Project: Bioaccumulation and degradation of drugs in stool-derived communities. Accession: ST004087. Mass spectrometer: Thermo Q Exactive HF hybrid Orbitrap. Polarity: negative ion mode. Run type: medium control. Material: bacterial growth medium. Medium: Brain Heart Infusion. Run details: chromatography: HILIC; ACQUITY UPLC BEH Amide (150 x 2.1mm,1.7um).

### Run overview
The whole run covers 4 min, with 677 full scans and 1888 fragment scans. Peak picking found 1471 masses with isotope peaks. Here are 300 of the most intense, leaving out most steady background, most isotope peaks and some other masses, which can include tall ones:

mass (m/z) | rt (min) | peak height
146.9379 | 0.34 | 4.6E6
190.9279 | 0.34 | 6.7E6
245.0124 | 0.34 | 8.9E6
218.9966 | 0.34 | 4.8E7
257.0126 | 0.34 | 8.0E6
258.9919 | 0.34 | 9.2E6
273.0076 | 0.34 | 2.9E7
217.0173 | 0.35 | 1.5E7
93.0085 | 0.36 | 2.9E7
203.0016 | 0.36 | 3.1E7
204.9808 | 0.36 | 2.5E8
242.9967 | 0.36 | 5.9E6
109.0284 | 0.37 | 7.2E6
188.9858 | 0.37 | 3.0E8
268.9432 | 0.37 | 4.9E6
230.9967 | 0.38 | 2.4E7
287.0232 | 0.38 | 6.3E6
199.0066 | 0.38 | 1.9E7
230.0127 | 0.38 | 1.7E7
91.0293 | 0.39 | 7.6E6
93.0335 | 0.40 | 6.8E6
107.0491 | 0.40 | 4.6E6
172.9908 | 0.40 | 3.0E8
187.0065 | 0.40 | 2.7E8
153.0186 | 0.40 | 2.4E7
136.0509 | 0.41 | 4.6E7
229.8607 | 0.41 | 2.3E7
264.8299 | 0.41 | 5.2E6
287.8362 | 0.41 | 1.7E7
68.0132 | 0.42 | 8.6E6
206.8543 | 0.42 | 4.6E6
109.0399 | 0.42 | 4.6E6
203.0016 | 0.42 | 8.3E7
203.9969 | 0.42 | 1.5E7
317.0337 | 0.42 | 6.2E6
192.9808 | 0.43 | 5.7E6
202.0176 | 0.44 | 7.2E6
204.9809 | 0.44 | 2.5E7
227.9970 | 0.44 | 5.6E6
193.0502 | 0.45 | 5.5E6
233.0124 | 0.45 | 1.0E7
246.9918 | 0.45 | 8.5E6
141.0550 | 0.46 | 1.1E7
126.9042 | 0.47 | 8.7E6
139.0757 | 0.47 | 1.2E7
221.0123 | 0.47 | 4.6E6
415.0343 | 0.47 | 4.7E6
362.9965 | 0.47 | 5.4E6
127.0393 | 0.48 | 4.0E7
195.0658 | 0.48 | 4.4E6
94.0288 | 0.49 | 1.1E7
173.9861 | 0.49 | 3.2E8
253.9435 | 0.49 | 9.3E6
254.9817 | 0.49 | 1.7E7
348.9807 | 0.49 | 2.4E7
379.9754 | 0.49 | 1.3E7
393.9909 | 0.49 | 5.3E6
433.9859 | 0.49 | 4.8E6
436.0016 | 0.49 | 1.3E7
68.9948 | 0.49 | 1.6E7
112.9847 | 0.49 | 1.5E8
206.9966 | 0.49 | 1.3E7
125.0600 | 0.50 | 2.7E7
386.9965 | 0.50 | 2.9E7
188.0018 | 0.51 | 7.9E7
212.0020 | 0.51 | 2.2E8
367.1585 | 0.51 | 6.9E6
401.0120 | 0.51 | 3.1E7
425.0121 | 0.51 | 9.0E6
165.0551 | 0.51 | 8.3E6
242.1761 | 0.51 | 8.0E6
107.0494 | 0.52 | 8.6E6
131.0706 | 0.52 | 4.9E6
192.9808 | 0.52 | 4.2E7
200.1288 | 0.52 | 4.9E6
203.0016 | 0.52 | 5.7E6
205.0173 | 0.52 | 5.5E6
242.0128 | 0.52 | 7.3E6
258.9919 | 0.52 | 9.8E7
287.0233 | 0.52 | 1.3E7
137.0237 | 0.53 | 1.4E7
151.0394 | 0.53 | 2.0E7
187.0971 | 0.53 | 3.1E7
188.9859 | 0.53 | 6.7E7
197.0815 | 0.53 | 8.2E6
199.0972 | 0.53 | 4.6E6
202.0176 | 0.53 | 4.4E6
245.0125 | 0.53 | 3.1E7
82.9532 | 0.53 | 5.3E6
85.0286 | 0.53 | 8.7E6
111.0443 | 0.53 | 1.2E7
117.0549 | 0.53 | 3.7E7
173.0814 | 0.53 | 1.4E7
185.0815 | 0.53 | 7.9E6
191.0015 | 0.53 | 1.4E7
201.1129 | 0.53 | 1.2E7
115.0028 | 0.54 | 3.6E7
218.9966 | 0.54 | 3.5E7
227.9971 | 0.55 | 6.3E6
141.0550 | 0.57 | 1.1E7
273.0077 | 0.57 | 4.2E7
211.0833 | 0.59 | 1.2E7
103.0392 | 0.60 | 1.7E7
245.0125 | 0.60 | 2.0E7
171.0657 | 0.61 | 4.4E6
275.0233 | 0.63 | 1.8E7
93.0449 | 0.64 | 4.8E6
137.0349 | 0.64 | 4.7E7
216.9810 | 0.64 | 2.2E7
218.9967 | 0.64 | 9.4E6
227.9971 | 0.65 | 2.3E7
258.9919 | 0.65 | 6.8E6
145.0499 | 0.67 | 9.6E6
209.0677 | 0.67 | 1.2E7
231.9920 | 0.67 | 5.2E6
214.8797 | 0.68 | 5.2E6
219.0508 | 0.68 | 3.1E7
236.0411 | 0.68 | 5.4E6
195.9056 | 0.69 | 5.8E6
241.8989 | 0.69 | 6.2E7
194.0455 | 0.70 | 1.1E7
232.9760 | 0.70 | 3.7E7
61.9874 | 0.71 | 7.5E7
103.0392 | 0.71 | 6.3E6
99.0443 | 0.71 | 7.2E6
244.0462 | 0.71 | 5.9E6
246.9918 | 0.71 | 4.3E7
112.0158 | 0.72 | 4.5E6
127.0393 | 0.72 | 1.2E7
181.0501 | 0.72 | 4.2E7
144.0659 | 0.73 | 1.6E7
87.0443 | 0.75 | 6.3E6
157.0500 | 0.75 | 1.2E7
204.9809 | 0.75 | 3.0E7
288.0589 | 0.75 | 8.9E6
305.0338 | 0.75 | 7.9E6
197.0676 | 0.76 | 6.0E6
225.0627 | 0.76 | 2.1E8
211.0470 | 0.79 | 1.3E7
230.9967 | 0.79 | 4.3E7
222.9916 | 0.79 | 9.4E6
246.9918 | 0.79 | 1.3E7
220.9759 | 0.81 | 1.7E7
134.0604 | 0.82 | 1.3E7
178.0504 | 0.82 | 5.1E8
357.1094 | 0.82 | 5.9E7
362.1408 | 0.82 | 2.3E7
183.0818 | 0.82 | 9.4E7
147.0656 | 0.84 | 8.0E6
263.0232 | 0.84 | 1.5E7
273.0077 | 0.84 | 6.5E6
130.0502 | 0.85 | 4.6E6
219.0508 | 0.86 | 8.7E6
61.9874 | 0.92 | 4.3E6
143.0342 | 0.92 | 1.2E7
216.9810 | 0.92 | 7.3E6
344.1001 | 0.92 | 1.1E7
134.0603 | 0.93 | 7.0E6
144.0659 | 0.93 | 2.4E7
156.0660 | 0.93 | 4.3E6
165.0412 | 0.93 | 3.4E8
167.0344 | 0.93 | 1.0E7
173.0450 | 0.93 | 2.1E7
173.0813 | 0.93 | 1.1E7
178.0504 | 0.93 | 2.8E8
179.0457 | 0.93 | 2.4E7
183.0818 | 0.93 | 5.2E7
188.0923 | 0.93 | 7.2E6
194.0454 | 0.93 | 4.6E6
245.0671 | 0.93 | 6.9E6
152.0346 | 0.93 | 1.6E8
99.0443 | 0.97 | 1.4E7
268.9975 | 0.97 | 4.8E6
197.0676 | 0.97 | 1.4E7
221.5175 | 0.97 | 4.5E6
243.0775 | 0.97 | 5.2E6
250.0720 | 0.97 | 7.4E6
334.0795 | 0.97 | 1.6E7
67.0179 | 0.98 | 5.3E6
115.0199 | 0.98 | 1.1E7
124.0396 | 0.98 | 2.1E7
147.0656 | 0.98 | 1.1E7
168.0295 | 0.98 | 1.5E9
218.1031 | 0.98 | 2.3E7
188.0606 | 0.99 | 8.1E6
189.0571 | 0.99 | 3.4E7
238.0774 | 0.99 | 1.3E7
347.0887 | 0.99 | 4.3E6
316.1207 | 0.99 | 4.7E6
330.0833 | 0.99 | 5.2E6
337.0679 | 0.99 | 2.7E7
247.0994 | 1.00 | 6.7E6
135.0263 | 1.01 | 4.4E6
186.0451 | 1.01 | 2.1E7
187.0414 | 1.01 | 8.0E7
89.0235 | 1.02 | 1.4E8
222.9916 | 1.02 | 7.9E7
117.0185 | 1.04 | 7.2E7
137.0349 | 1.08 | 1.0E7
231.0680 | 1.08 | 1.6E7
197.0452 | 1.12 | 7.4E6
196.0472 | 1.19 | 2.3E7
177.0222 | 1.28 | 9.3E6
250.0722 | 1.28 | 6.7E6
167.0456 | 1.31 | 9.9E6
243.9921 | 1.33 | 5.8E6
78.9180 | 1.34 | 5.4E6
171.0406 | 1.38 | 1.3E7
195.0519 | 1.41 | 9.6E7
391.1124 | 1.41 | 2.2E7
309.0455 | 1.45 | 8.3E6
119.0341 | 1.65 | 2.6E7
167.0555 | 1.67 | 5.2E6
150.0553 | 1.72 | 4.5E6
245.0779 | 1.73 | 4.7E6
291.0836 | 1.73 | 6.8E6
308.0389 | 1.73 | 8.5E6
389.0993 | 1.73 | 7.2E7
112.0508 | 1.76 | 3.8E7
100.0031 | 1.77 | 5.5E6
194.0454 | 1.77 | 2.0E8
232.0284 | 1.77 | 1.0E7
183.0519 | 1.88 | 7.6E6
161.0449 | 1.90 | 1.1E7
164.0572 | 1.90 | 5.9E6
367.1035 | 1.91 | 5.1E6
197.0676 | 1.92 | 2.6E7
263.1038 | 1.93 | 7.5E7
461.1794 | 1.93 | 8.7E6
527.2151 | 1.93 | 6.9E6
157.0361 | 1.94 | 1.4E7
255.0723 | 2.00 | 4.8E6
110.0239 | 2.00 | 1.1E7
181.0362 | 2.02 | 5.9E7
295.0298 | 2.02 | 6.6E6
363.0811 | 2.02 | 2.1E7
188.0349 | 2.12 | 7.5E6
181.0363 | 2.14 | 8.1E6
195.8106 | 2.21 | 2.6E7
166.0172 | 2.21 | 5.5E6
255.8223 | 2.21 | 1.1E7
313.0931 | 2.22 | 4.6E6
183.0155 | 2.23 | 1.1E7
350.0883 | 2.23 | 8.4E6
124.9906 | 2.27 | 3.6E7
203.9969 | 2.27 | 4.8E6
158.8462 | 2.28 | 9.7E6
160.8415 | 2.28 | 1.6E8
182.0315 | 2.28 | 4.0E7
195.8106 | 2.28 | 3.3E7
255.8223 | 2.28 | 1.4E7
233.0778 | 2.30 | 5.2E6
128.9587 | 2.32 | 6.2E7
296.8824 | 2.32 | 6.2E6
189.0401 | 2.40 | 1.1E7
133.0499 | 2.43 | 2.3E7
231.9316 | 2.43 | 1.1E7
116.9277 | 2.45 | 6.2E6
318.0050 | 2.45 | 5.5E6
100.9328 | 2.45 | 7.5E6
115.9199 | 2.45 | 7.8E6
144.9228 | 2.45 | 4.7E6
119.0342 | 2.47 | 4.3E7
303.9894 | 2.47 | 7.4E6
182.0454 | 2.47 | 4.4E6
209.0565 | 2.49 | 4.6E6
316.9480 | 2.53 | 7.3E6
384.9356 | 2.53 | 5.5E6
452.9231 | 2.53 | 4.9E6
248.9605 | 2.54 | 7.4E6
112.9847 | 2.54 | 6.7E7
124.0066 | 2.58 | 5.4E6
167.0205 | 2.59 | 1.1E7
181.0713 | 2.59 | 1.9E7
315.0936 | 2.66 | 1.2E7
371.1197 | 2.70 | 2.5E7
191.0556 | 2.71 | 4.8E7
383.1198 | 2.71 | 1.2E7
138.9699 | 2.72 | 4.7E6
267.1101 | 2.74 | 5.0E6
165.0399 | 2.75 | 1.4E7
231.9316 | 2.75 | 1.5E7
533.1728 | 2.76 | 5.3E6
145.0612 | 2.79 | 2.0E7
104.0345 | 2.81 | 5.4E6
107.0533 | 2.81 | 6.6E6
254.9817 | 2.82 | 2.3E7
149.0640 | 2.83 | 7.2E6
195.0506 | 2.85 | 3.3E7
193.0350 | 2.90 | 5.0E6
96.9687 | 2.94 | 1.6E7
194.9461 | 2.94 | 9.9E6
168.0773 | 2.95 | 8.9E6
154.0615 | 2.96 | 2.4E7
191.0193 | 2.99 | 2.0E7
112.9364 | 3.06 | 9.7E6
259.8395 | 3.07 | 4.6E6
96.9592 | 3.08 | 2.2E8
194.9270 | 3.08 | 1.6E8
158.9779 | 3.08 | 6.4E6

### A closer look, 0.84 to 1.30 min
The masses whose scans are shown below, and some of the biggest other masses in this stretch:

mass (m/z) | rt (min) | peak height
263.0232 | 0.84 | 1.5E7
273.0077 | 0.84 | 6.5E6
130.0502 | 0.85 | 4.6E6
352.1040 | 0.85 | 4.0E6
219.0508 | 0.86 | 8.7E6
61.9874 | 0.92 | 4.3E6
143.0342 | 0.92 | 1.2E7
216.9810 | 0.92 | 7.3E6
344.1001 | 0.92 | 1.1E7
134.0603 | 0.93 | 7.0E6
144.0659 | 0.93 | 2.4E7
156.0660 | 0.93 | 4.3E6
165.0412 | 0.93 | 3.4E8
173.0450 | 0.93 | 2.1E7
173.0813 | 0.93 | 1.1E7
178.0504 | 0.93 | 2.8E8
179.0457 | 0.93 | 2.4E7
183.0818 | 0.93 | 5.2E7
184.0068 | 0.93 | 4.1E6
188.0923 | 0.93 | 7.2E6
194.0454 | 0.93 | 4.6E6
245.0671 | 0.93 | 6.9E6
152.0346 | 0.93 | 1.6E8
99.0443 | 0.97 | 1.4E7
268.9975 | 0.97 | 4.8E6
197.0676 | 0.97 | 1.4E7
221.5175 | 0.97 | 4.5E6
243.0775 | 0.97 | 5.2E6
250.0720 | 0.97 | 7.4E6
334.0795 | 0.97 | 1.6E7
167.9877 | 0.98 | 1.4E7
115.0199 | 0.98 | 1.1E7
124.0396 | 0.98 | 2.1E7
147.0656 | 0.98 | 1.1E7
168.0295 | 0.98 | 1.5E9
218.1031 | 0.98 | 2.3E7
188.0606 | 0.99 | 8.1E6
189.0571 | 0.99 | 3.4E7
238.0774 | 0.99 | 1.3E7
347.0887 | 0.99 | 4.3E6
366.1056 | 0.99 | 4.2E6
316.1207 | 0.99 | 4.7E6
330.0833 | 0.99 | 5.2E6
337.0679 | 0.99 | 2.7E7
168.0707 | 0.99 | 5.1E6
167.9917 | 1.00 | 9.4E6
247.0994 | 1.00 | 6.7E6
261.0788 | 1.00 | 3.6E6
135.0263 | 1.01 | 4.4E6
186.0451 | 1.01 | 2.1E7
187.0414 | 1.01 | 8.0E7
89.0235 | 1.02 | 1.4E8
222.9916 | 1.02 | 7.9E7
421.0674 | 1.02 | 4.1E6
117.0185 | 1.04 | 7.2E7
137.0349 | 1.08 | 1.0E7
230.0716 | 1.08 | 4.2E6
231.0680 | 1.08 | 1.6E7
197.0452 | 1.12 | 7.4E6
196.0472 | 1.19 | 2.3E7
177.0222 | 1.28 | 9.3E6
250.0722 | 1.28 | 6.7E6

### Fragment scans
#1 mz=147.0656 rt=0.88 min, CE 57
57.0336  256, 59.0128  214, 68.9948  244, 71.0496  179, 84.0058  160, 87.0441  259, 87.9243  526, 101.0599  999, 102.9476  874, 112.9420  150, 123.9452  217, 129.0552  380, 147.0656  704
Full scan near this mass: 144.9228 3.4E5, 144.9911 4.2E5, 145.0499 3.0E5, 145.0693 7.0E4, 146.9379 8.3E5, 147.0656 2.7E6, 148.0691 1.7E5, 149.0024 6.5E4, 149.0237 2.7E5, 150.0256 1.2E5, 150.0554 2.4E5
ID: Composition C6H11O4-; not identified further.
Peaks:
147.0656 C6H11O4- precursor
129.0552 C6H9O3- (H2O lost)
101.0599 C5H9O2- (CH2O2 lost)
87.0441 C4H7O2- (C2H4O2 lost)
71.0496 C4H7O- (C2H4O3 lost)
59.0128 C2H3O2- (C4H8O2 lost)
57.0336 C3H5O- (C3H6O3 lost)

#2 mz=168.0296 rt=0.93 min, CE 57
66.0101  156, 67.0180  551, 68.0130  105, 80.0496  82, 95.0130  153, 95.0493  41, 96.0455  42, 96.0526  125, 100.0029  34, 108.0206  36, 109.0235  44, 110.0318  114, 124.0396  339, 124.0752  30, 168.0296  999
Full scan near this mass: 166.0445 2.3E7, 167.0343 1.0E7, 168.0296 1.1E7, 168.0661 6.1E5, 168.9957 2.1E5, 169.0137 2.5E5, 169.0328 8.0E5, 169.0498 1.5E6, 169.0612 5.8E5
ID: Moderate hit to N-(2-furoyl)glycine, O=C(O)CNC(=O)c1ccco1; C7H7NO4 as [M-H]-. The formula is firmer than the structure.
Peaks:
168.0296 C7H6NO4- precursor
124.0396 C6H6NO2- (CO2 lost)
100.0029 C3H2NO3- (C4H4O lost)
96.0455 C5H6NO- (C2O3 lost)
95.0130 C5H3O2- (C2H3NO2 lost)
68.0130 C3H2NO-
67.0180 C4H3O-

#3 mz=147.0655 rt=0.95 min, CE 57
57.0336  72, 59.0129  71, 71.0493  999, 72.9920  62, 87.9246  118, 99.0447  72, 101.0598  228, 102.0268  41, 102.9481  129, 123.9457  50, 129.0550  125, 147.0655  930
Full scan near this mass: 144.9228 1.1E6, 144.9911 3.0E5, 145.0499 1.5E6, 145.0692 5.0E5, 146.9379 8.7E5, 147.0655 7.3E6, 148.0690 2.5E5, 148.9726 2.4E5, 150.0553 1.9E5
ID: Composition C6H11O4-; not identified further.
Peaks:
147.0655 C6H11O4- precursor
129.0550 C6H9O3- (H2O lost)
101.0598 C5H9O2- (CH2O2 lost)
99.0447 C5H7O2- (CH4O2 lost)
72.9920 C2HO3- (C4H10O lost)
71.0493 C4H7O- (C2H4O3 lost)
59.0129 C2H3O2- (C4H8O2 lost)
57.0336 C3H5O- (C3H6O3 lost)

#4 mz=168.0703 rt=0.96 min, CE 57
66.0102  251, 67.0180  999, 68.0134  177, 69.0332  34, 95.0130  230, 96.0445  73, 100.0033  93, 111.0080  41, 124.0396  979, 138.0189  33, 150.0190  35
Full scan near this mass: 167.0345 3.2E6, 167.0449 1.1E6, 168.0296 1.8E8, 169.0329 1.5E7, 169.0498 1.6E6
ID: Unknown. The spectrum may be mixed.

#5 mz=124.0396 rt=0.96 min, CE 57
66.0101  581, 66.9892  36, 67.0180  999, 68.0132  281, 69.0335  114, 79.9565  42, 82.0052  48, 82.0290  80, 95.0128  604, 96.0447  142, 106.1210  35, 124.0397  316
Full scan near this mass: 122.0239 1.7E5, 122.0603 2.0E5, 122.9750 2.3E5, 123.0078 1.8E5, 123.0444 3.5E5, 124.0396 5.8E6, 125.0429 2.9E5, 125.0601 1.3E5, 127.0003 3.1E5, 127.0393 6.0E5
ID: Elutes with scan 2, which has this ion among its fragments, so it may be a piece broken off in the ion source. From this scan alone: Composition C6H6NO2-; not identified further.
Peaks:
124.0397 C6H6NO2- precursor
96.0447 C5H6NO- (CO lost)
95.0128 C5H3O2- (CH3N lost)
82.0290 C4H4NO- (C2H2O lost)
69.0335 C4H5O- (C2HNO lost)
68.0132 C3H2NO- (C3H4O lost)
67.0180 C4H3O- (C2H3NO lost)

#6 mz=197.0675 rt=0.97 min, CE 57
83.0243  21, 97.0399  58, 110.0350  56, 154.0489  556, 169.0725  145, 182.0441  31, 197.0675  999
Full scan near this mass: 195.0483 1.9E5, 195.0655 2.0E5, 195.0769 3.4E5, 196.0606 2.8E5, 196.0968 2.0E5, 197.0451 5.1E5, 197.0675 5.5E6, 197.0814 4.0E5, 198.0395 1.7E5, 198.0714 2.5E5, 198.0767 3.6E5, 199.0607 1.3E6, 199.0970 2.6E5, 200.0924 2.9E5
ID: Composition C7H9N4O3-; not identified further.

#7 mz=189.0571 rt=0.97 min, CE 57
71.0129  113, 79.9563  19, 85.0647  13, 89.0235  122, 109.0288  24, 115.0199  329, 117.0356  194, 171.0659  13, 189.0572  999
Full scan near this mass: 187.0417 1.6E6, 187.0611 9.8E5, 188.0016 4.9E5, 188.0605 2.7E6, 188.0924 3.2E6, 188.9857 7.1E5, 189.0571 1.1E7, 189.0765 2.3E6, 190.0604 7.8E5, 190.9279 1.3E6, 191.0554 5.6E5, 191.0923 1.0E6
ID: Ranked ion formulas (unconfirmed): C8H13O3S- 0.85. If right, neutral C8H14O3S, [M-H]-. Under C8H13O3S-: assigned ions: 117.0356 C5H9OS-, 115.0199 C5H7OS-, 109.0288 C6H5O2-, 89.0235 C3H5O3-, 71.0129 C3H3O2-.

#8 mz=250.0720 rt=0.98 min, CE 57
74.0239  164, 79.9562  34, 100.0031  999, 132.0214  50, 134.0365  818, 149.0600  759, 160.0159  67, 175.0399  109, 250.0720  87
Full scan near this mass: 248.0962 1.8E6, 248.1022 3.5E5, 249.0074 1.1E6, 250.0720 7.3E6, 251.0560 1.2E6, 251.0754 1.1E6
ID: Composition C12H12NO5-; not identified further.
Peaks:
250.0720 C12H12NO5- precursor
175.0399 C10H7O3- (C2H5NO2 lost)
149.0600 C9H9O2-
100.0031 C3H2NO3-
74.0239 C2H4NO2-

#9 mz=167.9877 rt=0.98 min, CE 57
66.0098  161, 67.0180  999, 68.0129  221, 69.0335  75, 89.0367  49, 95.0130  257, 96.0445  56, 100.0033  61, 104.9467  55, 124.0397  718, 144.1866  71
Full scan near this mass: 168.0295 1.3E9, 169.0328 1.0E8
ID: Not annotated. The spectrum may be mixed.

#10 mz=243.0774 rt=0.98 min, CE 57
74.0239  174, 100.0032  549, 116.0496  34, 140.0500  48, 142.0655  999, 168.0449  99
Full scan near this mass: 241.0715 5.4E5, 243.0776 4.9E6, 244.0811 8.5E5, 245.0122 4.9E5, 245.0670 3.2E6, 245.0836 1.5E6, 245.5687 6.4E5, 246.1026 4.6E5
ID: Composition C13H11N2O3-; not identified further.
Peaks:
168.0449 C11H6NO- (C2H5NO2 lost)
142.0655 C10H8N-
140.0500 C10H6N-
100.0032 C3H2NO3-
74.0239 C2H4NO2-

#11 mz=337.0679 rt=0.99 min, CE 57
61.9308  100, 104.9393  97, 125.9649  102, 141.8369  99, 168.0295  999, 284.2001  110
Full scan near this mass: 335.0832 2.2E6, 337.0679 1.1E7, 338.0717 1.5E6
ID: Composition C14H13N2O8-; not identified further. Another ion of the same compound would help confirm this.
Peaks:
168.0295 C7H6NO4-

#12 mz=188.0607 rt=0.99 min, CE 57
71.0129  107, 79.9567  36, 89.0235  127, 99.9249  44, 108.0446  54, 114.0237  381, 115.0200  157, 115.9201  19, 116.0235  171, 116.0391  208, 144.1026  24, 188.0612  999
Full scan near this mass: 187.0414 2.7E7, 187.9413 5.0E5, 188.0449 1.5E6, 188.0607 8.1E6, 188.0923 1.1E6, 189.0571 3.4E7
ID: Not annotated.

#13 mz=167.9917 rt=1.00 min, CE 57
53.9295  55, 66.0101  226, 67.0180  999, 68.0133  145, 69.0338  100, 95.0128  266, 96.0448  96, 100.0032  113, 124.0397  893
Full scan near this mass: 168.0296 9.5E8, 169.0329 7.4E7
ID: Not annotated. The spectrum may be mixed.

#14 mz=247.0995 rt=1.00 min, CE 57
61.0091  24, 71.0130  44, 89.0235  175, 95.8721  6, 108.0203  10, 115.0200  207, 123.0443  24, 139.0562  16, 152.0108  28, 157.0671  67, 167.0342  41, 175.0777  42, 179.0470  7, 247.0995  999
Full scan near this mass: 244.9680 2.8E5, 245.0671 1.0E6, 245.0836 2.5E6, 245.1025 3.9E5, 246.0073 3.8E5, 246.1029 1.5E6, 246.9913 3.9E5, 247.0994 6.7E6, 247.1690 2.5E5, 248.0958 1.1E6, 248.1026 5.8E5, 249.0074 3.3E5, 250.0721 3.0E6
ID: Ranked ion formulas (unconfirmed): C11H19O4S- 0.26.

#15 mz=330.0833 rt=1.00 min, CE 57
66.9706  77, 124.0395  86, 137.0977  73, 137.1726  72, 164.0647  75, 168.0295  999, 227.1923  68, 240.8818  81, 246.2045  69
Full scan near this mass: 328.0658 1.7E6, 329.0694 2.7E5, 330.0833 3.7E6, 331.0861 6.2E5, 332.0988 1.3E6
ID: Losses from the precursor: C6H10O5 to 168.0295. Ranked ion formulas (unconfirmed): C13H16NO9- 0.78. If right, neutral C13H17NO9, [M-H]-. Under C13H16NO9-: fragments: 168.0295 C7H6NO4-, 137.0977 C9H13O-, 124.0395 C6H6NO2-.

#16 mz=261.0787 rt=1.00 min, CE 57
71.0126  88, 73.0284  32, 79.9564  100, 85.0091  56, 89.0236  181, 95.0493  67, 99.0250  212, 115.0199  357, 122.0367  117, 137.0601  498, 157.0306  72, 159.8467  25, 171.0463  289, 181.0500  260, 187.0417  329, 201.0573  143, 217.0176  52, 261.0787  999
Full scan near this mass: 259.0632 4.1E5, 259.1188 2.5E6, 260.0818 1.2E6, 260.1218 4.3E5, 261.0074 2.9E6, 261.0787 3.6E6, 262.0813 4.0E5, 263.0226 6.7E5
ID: Losses from the precursor: C2H4O2 to 201.0573, C6H10O4 to 115.0199, C6H10O5 to 99.0250.

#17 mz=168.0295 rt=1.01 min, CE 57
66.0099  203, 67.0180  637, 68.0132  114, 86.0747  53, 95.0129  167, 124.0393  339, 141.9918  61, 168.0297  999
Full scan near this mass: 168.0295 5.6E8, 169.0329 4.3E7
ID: [M-H]-, C7H7NO4, O=C(O)CNC(=O)c1ccco1, N-(2-furoyl)glycine [level 2].
Peaks:
168.0297 C7H6NO4- precursor
124.0393 C6H6NO2- (CO2 lost)
95.0129 C5H3O2- (*C(=O)c1ccco1)
68.0132 C3H2NO-
67.0180 C4H3O- (*c1ccco1)

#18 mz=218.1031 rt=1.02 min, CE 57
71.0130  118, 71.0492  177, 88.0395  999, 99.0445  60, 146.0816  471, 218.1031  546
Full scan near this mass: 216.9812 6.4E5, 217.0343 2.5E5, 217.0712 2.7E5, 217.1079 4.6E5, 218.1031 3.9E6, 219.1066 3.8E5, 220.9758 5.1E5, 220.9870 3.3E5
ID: Neutral formula C9H17NO5 ([M-H]-); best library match pantothenic acid, SMILES CC(C)(CO)C(O)C(=O)NCCC(=O)O.
Peaks:
218.1031 C9H16NO5- precursor
146.0816 C6H12NO3- (*NC(=O)C(O)C(C)(C)CO)
99.0445 C5H7O2-
88.0395 C3H6NO2-
71.0492 C4H7O- (*C(C)(C)CO)
71.0130 C3H3O2-

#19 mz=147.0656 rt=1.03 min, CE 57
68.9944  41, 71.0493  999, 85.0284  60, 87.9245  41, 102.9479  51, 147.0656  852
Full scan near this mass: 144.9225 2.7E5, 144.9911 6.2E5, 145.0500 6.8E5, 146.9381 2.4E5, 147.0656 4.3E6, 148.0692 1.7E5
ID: Composition C6H11O4-; not identified further.
Peaks:
147.0656 C6H11O4- precursor
85.0284 C4H5O2- (C2H6O2 lost)
71.0493 C4H7O- (C2H4O3 lost)

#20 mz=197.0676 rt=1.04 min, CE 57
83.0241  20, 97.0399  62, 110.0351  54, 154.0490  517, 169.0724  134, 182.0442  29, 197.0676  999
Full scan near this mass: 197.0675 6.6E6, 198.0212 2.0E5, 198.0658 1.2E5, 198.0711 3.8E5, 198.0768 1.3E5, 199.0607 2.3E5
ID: Composition C7H9N4O3-; not identified further.

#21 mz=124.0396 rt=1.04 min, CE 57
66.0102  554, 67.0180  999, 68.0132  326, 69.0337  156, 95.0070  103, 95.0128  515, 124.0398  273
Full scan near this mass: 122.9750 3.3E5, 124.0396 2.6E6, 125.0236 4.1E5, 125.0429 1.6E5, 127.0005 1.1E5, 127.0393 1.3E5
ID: Appears at about the same time as scan 17, which has this ion among its fragments, so it may be a piece broken off in the ion source. Going by this scan only: Composition C6H6NO2-; not identified further.
Peaks:
124.0398 C6H6NO2- precursor
95.0128 C5H3O2- (CH3N lost)
69.0337 C4H5O- (C2HNO lost)
68.0132 C3H2NO- (C3H4O lost)
67.0180 C4H3O- (C2H3NO lost)

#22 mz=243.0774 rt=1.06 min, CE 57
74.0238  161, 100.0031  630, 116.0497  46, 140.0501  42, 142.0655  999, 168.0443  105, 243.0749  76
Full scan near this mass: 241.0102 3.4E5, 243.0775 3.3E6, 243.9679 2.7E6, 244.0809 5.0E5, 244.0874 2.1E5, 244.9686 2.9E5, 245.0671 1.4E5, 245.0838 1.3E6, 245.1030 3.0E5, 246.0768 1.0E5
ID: Composition C13H11N2O3-; not identified further.
Peaks:
243.0749 C13H11N2O3- precursor
168.0443 C11H6NO- (C2H5NO2 lost)
142.0655 C10H8N-
140.0501 C10H6N-
116.0497 C8H6N-
100.0031 C3H2NO3-
74.0238 C2H4NO2-

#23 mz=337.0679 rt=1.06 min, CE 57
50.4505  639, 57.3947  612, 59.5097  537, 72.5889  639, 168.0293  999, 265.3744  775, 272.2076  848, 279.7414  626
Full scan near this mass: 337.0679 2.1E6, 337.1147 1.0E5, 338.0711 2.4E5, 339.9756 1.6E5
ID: Composition C14H13N2O8-; not identified further. Another ion of the same compound would help confirm this. Much of the strong signal is not assigned to this ion.

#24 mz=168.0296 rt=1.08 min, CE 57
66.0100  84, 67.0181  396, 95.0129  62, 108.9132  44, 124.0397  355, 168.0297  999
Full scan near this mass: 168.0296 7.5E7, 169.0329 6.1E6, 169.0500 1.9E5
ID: Composition C7H6NO4-; not identified further.
Peaks:
168.0297 C7H6NO4- precursor
124.0397 C6H6NO2- (CO2 lost)
95.0129 C5H3O2- (C2H3NO2 lost)
67.0181 C4H3O-

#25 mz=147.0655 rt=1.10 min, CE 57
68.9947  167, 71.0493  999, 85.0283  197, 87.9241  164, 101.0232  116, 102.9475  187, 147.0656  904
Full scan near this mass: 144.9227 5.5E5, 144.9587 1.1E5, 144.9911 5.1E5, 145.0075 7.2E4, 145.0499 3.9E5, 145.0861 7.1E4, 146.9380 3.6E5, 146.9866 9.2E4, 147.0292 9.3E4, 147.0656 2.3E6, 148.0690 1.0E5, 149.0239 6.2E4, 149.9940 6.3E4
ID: Composition C6H11O4-; not identified further.
Peaks:
147.0656 C6H11O4- precursor
101.0232 C4H5O3- (C2H6O lost)
85.0283 C4H5O2- (C2H6O2 lost)
71.0493 C4H7O- (C2H4O3 lost)

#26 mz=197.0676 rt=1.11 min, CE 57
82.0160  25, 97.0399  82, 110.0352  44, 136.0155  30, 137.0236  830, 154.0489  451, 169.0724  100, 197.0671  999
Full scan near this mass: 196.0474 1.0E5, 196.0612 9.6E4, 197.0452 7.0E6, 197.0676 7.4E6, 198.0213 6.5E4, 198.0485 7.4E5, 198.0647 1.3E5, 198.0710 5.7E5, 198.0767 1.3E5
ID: Composition C7H9N4O3-; not identified further. The spectrum may be mixed.

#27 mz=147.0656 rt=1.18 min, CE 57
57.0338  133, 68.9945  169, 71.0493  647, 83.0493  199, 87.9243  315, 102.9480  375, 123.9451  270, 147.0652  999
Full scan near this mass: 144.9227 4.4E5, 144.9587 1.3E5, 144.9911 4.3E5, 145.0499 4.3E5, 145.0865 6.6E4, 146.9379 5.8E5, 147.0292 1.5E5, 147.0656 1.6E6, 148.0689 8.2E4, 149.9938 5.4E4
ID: Ion formula probably C6H11O4-. This scan alone may not settle the call.

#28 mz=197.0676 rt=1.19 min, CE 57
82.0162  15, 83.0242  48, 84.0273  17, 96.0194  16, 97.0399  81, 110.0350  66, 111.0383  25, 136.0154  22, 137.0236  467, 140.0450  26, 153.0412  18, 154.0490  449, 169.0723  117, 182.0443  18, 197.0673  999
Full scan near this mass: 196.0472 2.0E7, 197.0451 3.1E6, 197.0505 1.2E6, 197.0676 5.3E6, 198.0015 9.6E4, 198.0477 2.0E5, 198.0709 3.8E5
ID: Composition C7H9N4O3-; not identified further.

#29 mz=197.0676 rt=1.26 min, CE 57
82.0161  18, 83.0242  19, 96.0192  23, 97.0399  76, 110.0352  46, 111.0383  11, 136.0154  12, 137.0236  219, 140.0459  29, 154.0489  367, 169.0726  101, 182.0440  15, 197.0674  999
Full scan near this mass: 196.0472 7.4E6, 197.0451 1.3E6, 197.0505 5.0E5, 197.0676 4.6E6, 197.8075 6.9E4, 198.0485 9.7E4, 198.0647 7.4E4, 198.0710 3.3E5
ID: Composition C7H9N4O3-; not identified further.

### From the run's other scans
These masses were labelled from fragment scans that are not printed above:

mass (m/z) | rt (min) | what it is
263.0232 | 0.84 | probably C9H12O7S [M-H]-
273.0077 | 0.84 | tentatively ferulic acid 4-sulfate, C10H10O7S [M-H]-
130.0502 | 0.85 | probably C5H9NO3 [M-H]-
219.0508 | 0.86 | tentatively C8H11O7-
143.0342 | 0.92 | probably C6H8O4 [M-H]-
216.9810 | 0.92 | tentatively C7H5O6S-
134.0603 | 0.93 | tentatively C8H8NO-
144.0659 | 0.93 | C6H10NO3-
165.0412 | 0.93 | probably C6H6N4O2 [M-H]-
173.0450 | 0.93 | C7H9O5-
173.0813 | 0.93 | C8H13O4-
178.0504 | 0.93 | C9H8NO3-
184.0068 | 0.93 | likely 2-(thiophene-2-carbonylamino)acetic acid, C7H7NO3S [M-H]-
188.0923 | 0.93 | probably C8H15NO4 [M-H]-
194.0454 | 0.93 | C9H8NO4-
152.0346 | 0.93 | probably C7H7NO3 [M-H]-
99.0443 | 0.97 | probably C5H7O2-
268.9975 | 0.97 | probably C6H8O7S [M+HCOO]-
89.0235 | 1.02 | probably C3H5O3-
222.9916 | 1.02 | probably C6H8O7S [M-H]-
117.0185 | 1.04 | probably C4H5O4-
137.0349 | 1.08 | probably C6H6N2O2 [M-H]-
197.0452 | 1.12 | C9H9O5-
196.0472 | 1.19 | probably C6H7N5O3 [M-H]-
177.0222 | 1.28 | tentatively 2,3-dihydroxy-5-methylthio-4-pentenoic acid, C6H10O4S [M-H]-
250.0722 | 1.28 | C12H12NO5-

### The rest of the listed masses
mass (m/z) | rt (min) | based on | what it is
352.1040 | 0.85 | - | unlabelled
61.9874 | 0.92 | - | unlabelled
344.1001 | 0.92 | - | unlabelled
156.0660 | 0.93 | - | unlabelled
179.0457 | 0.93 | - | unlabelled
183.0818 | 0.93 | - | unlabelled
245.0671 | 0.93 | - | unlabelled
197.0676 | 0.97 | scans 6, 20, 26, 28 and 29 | probably C7H9N4O3-
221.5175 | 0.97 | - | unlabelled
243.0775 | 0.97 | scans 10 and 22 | C13H11N2O3-
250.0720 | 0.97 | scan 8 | C12H12NO5-
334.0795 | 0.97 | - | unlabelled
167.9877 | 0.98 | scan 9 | unlabelled
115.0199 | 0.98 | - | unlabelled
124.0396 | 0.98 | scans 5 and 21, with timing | C6H6NO2-, probably an in-source fragment of the molecule that gives 168.0295 (putatively N-(2-furoyl)glycine)
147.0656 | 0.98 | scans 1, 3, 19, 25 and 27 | C6H11O4-
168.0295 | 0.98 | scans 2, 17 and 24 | putatively N-(2-furoyl)glycine, C7H7NO4 [M-H]-
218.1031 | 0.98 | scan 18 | putatively pantothenic acid, C9H17NO5 [M-H]-
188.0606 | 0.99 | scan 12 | unlabelled
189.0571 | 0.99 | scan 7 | unlabelled
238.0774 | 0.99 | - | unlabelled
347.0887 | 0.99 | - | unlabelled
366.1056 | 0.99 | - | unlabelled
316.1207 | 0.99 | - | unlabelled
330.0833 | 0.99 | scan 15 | unlabelled
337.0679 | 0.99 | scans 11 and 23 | probably C14H13N2O8-
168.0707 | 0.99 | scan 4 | unlabelled
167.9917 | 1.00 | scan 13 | unlabelled
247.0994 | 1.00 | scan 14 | unlabelled
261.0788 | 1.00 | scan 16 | unlabelled
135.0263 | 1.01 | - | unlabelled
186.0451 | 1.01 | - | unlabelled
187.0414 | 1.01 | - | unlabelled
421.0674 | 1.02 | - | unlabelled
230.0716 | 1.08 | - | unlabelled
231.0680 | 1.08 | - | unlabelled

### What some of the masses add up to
- At 0.98 min, 2 masses probably come from one molecule, putatively N-(2-furoyl)glycine (C7H7NO4): 168.0295 [M-H]- and 124.0396 fragment.